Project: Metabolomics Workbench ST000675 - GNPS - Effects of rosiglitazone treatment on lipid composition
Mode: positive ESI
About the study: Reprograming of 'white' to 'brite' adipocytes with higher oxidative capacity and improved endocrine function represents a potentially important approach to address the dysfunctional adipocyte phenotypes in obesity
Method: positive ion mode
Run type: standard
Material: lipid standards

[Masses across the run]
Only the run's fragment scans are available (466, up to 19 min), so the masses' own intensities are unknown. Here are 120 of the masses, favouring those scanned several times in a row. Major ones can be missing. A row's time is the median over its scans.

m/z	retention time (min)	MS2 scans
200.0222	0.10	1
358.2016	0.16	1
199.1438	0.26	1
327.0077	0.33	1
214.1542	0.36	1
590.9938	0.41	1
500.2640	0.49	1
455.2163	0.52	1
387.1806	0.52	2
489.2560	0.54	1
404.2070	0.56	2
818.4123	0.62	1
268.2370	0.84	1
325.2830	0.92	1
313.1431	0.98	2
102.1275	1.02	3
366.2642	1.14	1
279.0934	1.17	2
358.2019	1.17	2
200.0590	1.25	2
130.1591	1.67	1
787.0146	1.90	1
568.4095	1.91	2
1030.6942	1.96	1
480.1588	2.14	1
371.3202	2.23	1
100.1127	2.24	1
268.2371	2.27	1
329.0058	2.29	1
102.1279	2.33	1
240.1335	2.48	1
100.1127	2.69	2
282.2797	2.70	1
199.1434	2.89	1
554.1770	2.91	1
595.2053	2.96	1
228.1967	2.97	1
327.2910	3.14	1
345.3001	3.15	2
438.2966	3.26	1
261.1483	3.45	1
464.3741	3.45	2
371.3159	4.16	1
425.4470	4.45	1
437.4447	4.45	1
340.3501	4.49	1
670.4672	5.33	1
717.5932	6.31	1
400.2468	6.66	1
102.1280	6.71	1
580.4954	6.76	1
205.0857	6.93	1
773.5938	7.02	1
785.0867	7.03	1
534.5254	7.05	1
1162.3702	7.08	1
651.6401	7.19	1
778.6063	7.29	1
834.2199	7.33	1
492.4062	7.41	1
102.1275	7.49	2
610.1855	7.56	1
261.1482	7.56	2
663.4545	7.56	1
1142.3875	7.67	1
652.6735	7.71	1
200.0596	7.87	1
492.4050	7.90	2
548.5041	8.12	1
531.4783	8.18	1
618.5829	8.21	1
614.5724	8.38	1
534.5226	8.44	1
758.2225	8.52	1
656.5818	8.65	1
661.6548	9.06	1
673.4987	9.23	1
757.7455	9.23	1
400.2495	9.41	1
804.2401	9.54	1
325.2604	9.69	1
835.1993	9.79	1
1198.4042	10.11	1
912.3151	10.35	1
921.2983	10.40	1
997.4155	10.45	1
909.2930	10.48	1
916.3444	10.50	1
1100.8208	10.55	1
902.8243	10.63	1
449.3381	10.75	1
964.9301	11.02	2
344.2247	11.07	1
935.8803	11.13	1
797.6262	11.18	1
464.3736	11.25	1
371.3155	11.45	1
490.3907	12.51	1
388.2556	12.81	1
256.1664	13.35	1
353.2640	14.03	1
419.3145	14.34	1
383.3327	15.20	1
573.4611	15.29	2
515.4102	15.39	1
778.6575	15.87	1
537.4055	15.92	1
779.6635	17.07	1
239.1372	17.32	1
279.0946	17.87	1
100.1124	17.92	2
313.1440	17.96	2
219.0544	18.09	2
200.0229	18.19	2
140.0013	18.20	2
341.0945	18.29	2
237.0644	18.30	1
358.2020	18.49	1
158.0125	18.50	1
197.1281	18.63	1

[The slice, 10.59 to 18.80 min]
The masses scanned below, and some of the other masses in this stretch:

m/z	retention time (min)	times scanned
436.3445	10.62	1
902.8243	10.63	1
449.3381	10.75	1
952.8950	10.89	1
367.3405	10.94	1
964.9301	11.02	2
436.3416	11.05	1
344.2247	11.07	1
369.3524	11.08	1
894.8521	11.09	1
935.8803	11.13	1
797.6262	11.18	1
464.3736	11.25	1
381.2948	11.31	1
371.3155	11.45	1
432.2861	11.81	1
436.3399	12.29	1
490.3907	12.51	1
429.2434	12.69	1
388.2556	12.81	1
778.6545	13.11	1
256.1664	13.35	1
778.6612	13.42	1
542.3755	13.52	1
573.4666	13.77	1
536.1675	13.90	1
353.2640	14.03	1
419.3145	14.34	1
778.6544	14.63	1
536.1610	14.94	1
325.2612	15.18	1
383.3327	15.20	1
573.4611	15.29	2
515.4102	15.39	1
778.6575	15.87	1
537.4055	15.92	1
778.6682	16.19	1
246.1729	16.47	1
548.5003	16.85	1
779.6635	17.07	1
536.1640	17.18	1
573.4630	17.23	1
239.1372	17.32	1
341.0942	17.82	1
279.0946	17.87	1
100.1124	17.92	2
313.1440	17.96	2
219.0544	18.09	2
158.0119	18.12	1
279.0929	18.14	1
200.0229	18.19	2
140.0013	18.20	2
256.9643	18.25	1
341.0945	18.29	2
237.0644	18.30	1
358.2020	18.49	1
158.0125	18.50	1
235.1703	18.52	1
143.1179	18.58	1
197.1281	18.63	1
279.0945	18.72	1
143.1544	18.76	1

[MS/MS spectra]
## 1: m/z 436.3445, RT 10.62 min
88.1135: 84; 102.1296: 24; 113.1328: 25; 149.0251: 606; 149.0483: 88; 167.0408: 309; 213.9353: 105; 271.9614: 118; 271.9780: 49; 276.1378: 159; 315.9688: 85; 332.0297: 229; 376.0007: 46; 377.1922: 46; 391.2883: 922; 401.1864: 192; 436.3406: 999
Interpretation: Losses from the precursor: C2H7N to 391.2883. By mass alone: 88.1135 C5H14N+.

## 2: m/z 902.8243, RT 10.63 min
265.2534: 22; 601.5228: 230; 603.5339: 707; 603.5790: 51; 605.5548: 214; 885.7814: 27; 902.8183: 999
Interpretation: Ion formula probably C57H108NO6+.
Assigned peaks: 902.8183: C57H108NO6+ precursor; 605.5548: C39H73O4+; 603.5339: C39H71O4+; 601.5228: C39H69O4+

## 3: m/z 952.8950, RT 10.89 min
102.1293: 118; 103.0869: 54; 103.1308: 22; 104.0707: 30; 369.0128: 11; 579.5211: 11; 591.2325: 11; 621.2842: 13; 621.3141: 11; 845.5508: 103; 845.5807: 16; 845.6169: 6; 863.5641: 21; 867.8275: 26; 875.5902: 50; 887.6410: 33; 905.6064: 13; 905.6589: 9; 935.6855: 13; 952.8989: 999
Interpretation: By mass alone: 104.0707 C4H10NO2+, 103.0869 C4H11N2O+, 102.1293 C6H16N+.

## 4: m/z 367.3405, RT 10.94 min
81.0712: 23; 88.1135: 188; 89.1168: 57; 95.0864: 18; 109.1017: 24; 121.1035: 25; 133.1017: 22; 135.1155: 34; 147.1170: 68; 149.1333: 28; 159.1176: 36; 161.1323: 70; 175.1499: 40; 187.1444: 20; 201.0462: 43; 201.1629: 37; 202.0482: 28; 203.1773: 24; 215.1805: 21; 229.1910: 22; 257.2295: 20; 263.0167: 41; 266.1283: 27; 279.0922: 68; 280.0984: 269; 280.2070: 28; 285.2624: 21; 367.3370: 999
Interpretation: By mass alone: 159.1176 C12H15+, 149.1333 C11H17+, 133.1017 C10H13+, 109.1017 C8H13+, 95.0864 C7H11+, 88.1135 C5H14N+, 81.0712 C6H9+.

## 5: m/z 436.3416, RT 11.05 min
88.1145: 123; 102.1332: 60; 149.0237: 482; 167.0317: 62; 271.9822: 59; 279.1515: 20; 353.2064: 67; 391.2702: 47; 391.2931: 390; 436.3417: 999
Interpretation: Ion formula probably C26H46NO4+. This ion alone may not settle the call.

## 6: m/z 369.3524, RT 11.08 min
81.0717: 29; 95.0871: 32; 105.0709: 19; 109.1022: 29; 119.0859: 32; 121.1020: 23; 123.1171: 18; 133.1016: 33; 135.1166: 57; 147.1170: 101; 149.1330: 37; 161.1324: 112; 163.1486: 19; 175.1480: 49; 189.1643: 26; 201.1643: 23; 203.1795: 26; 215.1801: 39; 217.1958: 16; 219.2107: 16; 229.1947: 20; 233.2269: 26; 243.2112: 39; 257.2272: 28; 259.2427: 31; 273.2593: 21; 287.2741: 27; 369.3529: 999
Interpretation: Ion formula C27H45+; adduct and structure open. (p = 1.00).
Assigned peaks: 369.3529: C27H45+ precursor; 287.2741: C21H35+; 273.2593: C20H33+; 259.2427: C19H31+; 257.2272: C19H29+; 243.2112: C18H27+; 233.2269: C17H29+; 229.1947: C17H25+; 219.2107: C16H27+; 217.1958: C16H25+; 215.1801: C16H23+; 203.1795: C15H23+; 201.1643: C15H21+; 189.1643: C14H21+; 175.1480: C13H19+; 163.1486: C12H19+; 161.1324: C12H17+; 149.1330: C11H17+; 147.1170: C11H15+; 135.1166: C10H15+; 133.1016: C10H13+; 123.1171: C9H15+; 121.1020: C9H13+; 119.0859: C9H11+; 109.1022: C8H13+; 105.0709: C8H9+; 95.0871: C7H11+

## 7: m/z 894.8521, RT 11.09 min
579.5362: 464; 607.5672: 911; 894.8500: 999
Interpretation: Ion C56H112NO6+, likely [M+NH4]+ of C56H108O6; structure open. (p = 0.99).
Assigned peaks: 894.8500: C56H112NO6+ precursor; 607.5672: C39H75O4+; 579.5362: C37H71O4+

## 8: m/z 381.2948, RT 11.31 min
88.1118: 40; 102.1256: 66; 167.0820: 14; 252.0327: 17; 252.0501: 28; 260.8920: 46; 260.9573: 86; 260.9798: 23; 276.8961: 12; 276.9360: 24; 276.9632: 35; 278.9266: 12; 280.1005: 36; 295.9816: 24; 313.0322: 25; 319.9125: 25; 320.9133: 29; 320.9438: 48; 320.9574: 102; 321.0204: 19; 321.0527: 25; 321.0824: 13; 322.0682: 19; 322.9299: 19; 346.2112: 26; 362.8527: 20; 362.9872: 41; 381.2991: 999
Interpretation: By mass alone: 88.1118 C5H14N+.

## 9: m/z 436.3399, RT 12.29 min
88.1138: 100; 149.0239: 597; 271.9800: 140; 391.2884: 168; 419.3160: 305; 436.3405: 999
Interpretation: Ion formula probably C26H46NO4+. (p = 0.71).
Assigned peaks: 436.3405: C26H46NO4+ precursor; 419.3160: C26H43O4+; 391.2884: C24H39O4+; 149.0239: C8H5O3+; 88.1138: C5H14N+

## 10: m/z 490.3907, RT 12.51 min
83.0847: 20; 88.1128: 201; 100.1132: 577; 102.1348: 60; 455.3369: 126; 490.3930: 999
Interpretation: By mass alone: 100.1132 C6H14N+, 88.1128 C5H14N+. Candidate ion formulas, none certain: C30H52NO4+ 0.22.

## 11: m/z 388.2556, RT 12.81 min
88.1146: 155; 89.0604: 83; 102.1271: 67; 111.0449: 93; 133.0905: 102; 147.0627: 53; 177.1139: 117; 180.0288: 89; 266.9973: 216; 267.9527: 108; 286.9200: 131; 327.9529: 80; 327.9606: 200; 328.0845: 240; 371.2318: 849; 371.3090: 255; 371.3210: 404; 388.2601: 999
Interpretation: Losses from the precursor: NH3 to 371.2318. By mass alone: 102.1271 C6H16N+, 89.0604 C4H9O2+.

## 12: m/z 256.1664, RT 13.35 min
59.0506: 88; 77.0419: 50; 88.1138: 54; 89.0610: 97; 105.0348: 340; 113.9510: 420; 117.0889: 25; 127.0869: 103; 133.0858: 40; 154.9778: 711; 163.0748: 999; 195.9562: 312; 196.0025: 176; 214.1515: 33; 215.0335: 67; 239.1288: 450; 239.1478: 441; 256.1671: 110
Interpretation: By mass alone: 89.0610 C4H9O2+, 88.1138 C5H14N+, 59.0506 C3H7O+.

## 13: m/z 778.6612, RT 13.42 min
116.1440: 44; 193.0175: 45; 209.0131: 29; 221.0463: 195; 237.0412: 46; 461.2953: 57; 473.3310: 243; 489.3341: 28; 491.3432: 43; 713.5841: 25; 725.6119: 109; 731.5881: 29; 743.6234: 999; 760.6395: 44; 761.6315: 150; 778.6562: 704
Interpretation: Losses from the precursor: NH3 to 761.6315, H2O + NH3 to 743.6234.

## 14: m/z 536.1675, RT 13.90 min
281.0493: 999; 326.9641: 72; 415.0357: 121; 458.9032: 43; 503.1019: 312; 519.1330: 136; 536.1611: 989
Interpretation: Likely siloxane background ion. (p = 0.95)

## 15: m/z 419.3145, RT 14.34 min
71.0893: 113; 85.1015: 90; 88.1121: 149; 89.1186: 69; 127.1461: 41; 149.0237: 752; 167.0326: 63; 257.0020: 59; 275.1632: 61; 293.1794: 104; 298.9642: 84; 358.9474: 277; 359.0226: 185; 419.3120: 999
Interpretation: Ion C26H43O4+, likely [M+H]+ of C26H42O4; structure open.

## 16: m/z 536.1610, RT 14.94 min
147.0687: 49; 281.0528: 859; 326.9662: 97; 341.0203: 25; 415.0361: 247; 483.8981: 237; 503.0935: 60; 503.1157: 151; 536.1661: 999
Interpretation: Likely siloxane background ion. (p = 0.95)

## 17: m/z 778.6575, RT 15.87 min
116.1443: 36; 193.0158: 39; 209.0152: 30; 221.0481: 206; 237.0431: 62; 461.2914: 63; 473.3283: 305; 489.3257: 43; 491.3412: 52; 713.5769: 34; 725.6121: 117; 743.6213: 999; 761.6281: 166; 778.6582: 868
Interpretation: Losses from the precursor: NH3 to 761.6281, H2O + NH3 to 743.6213.

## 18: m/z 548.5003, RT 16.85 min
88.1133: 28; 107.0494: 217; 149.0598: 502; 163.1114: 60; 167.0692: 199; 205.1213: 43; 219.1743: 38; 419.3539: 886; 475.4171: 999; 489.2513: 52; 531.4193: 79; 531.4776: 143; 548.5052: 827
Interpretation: Likely Irganox 1076, CCCCCCCCCCCCCCCCCCOC(=O)CCc1cc(C(C)(C)C)c(O)c(C(C)(C)C)c1 or a close isomer (C35H62O3, [M+NH4]+). (p = 0.87).
Ranked candidates for C35H62O3 [M+NH4]+: 0.39 Irganox 1076, CCCCCCCCCCCCCCCCCCOC(=O)CCc1cc(C(C)(C)C)c(O)c(C(C)(C)C)c1; 0.03 octadecyl 3-(2,3-ditert-butyl-4-hydroxyphenyl)propanoate, CCCCCCCCCCCCCCCCCCOC(=O)CCc1ccc(O)c(C(C)(C)C)c1C(C)(C)C; 0.58 not listed
Assigned peaks: 548.5052: C35H66NO3+ precursor; 531.4776: C35H63O3+; 475.4171: C31H55O3+; 419.3539: C27H47O3+; 205.1213: C13H17O2+; 167.0692: C9H11O3+; 163.1114: C11H15O+; 149.0598: C9H9O2+; 107.0494: C7H7O+

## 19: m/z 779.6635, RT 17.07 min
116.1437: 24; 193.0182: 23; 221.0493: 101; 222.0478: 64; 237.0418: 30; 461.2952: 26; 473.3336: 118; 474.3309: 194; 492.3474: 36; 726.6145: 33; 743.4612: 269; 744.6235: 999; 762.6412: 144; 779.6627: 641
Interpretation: Losses from the precursor: NH3 to 762.6412, H2O + NH3 to 744.6235.

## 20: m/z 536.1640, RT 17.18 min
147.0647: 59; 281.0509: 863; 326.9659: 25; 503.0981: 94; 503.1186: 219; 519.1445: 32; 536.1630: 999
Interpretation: Likely siloxane background ion. (p = 0.95)

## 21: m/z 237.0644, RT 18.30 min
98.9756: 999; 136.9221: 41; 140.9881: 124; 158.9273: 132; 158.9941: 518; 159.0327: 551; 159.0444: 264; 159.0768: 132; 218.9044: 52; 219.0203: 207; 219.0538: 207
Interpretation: Likely metal adduct ion. (p = 0.56)

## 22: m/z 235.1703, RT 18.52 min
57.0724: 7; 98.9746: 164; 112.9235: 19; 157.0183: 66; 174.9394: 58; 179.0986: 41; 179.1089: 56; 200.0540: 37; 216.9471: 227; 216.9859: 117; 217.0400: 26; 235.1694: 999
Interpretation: Ion formula probably C15H23O2+. This scan alone may not settle the call.

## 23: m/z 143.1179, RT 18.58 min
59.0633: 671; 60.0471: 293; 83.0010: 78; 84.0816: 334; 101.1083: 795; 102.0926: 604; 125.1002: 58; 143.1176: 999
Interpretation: Ion formula C7H15N2O+; adduct and structure open. (p = 0.97).
Assigned peaks: 143.1176: C7H15N2O+ precursor; 102.0926: C5H12NO+; 101.1083: C5H13N2+; 84.0816: C5H10N+

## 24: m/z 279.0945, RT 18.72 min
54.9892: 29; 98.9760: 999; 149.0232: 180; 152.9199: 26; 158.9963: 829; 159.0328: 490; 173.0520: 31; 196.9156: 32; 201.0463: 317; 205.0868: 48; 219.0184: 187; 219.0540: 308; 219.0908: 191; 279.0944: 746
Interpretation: Ion formula C18H16OP+; adduct and structure open. Much of the strong signal is not assigned to this ion.

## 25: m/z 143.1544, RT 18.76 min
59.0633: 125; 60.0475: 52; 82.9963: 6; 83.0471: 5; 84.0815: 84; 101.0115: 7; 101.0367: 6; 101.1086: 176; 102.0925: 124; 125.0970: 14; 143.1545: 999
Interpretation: Ion C8H19N2+, likely [M+H]+ of C8H18N2; structure open.

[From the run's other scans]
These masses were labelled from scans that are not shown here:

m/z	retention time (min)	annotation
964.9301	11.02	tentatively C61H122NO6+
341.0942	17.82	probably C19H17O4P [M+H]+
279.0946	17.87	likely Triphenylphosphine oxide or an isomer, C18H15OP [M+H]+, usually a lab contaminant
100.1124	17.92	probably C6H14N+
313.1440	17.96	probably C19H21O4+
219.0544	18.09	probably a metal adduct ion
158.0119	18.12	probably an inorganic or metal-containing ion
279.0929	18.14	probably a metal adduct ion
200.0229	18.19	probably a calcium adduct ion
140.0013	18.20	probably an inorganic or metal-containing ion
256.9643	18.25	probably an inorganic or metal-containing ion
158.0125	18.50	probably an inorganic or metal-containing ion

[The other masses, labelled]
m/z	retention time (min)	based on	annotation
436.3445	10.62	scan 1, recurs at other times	not assigned (perhaps background, or a peak's tail)
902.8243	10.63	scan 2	tentatively C57H108NO6+
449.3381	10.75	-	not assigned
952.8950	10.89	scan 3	not assigned
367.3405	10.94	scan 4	not assigned
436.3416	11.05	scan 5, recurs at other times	tentatively C26H46NO4+ (perhaps background, or a peak's tail)
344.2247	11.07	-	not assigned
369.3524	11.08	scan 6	C27H45+
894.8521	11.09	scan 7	probably C56H108O6 [M+NH4]+
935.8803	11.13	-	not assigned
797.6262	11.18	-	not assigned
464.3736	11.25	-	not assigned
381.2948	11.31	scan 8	not assigned
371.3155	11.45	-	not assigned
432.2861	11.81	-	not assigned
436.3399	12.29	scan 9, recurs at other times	tentatively C26H46NO4+ (perhaps background, or a peak's tail)
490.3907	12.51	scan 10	not assigned
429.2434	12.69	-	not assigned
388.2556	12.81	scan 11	not assigned
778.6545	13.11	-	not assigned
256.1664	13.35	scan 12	not assigned
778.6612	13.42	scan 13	not assigned
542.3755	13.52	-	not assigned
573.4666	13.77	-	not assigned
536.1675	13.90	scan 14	probably a siloxane background ion
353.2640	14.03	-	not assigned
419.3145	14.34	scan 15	probably C26H42O4 [M+H]+
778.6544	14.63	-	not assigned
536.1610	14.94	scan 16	probably a siloxane background ion
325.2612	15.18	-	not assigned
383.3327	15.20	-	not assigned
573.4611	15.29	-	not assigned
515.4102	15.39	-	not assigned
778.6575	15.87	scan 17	not assigned
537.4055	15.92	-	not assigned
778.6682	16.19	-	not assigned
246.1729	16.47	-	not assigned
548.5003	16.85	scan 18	likely Irganox 1076 or an isomer, C35H62O3 [M+NH4]+, usually a lab contaminant
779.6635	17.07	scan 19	not assigned
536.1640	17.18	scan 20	probably a siloxane background ion
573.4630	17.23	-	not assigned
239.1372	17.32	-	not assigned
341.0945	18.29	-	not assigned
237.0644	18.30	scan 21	probably a metal adduct ion
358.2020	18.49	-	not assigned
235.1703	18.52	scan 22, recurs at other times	tentatively C15H23O2+ (perhaps background, or a peak's tail)
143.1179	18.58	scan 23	C7H15N2O+
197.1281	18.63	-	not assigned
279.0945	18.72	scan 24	probably C18H16OP+ (the spectrum may be mixed)
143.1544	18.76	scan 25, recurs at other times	probably C8H18N2 [M+H]+ (perhaps background, or a peak's tail)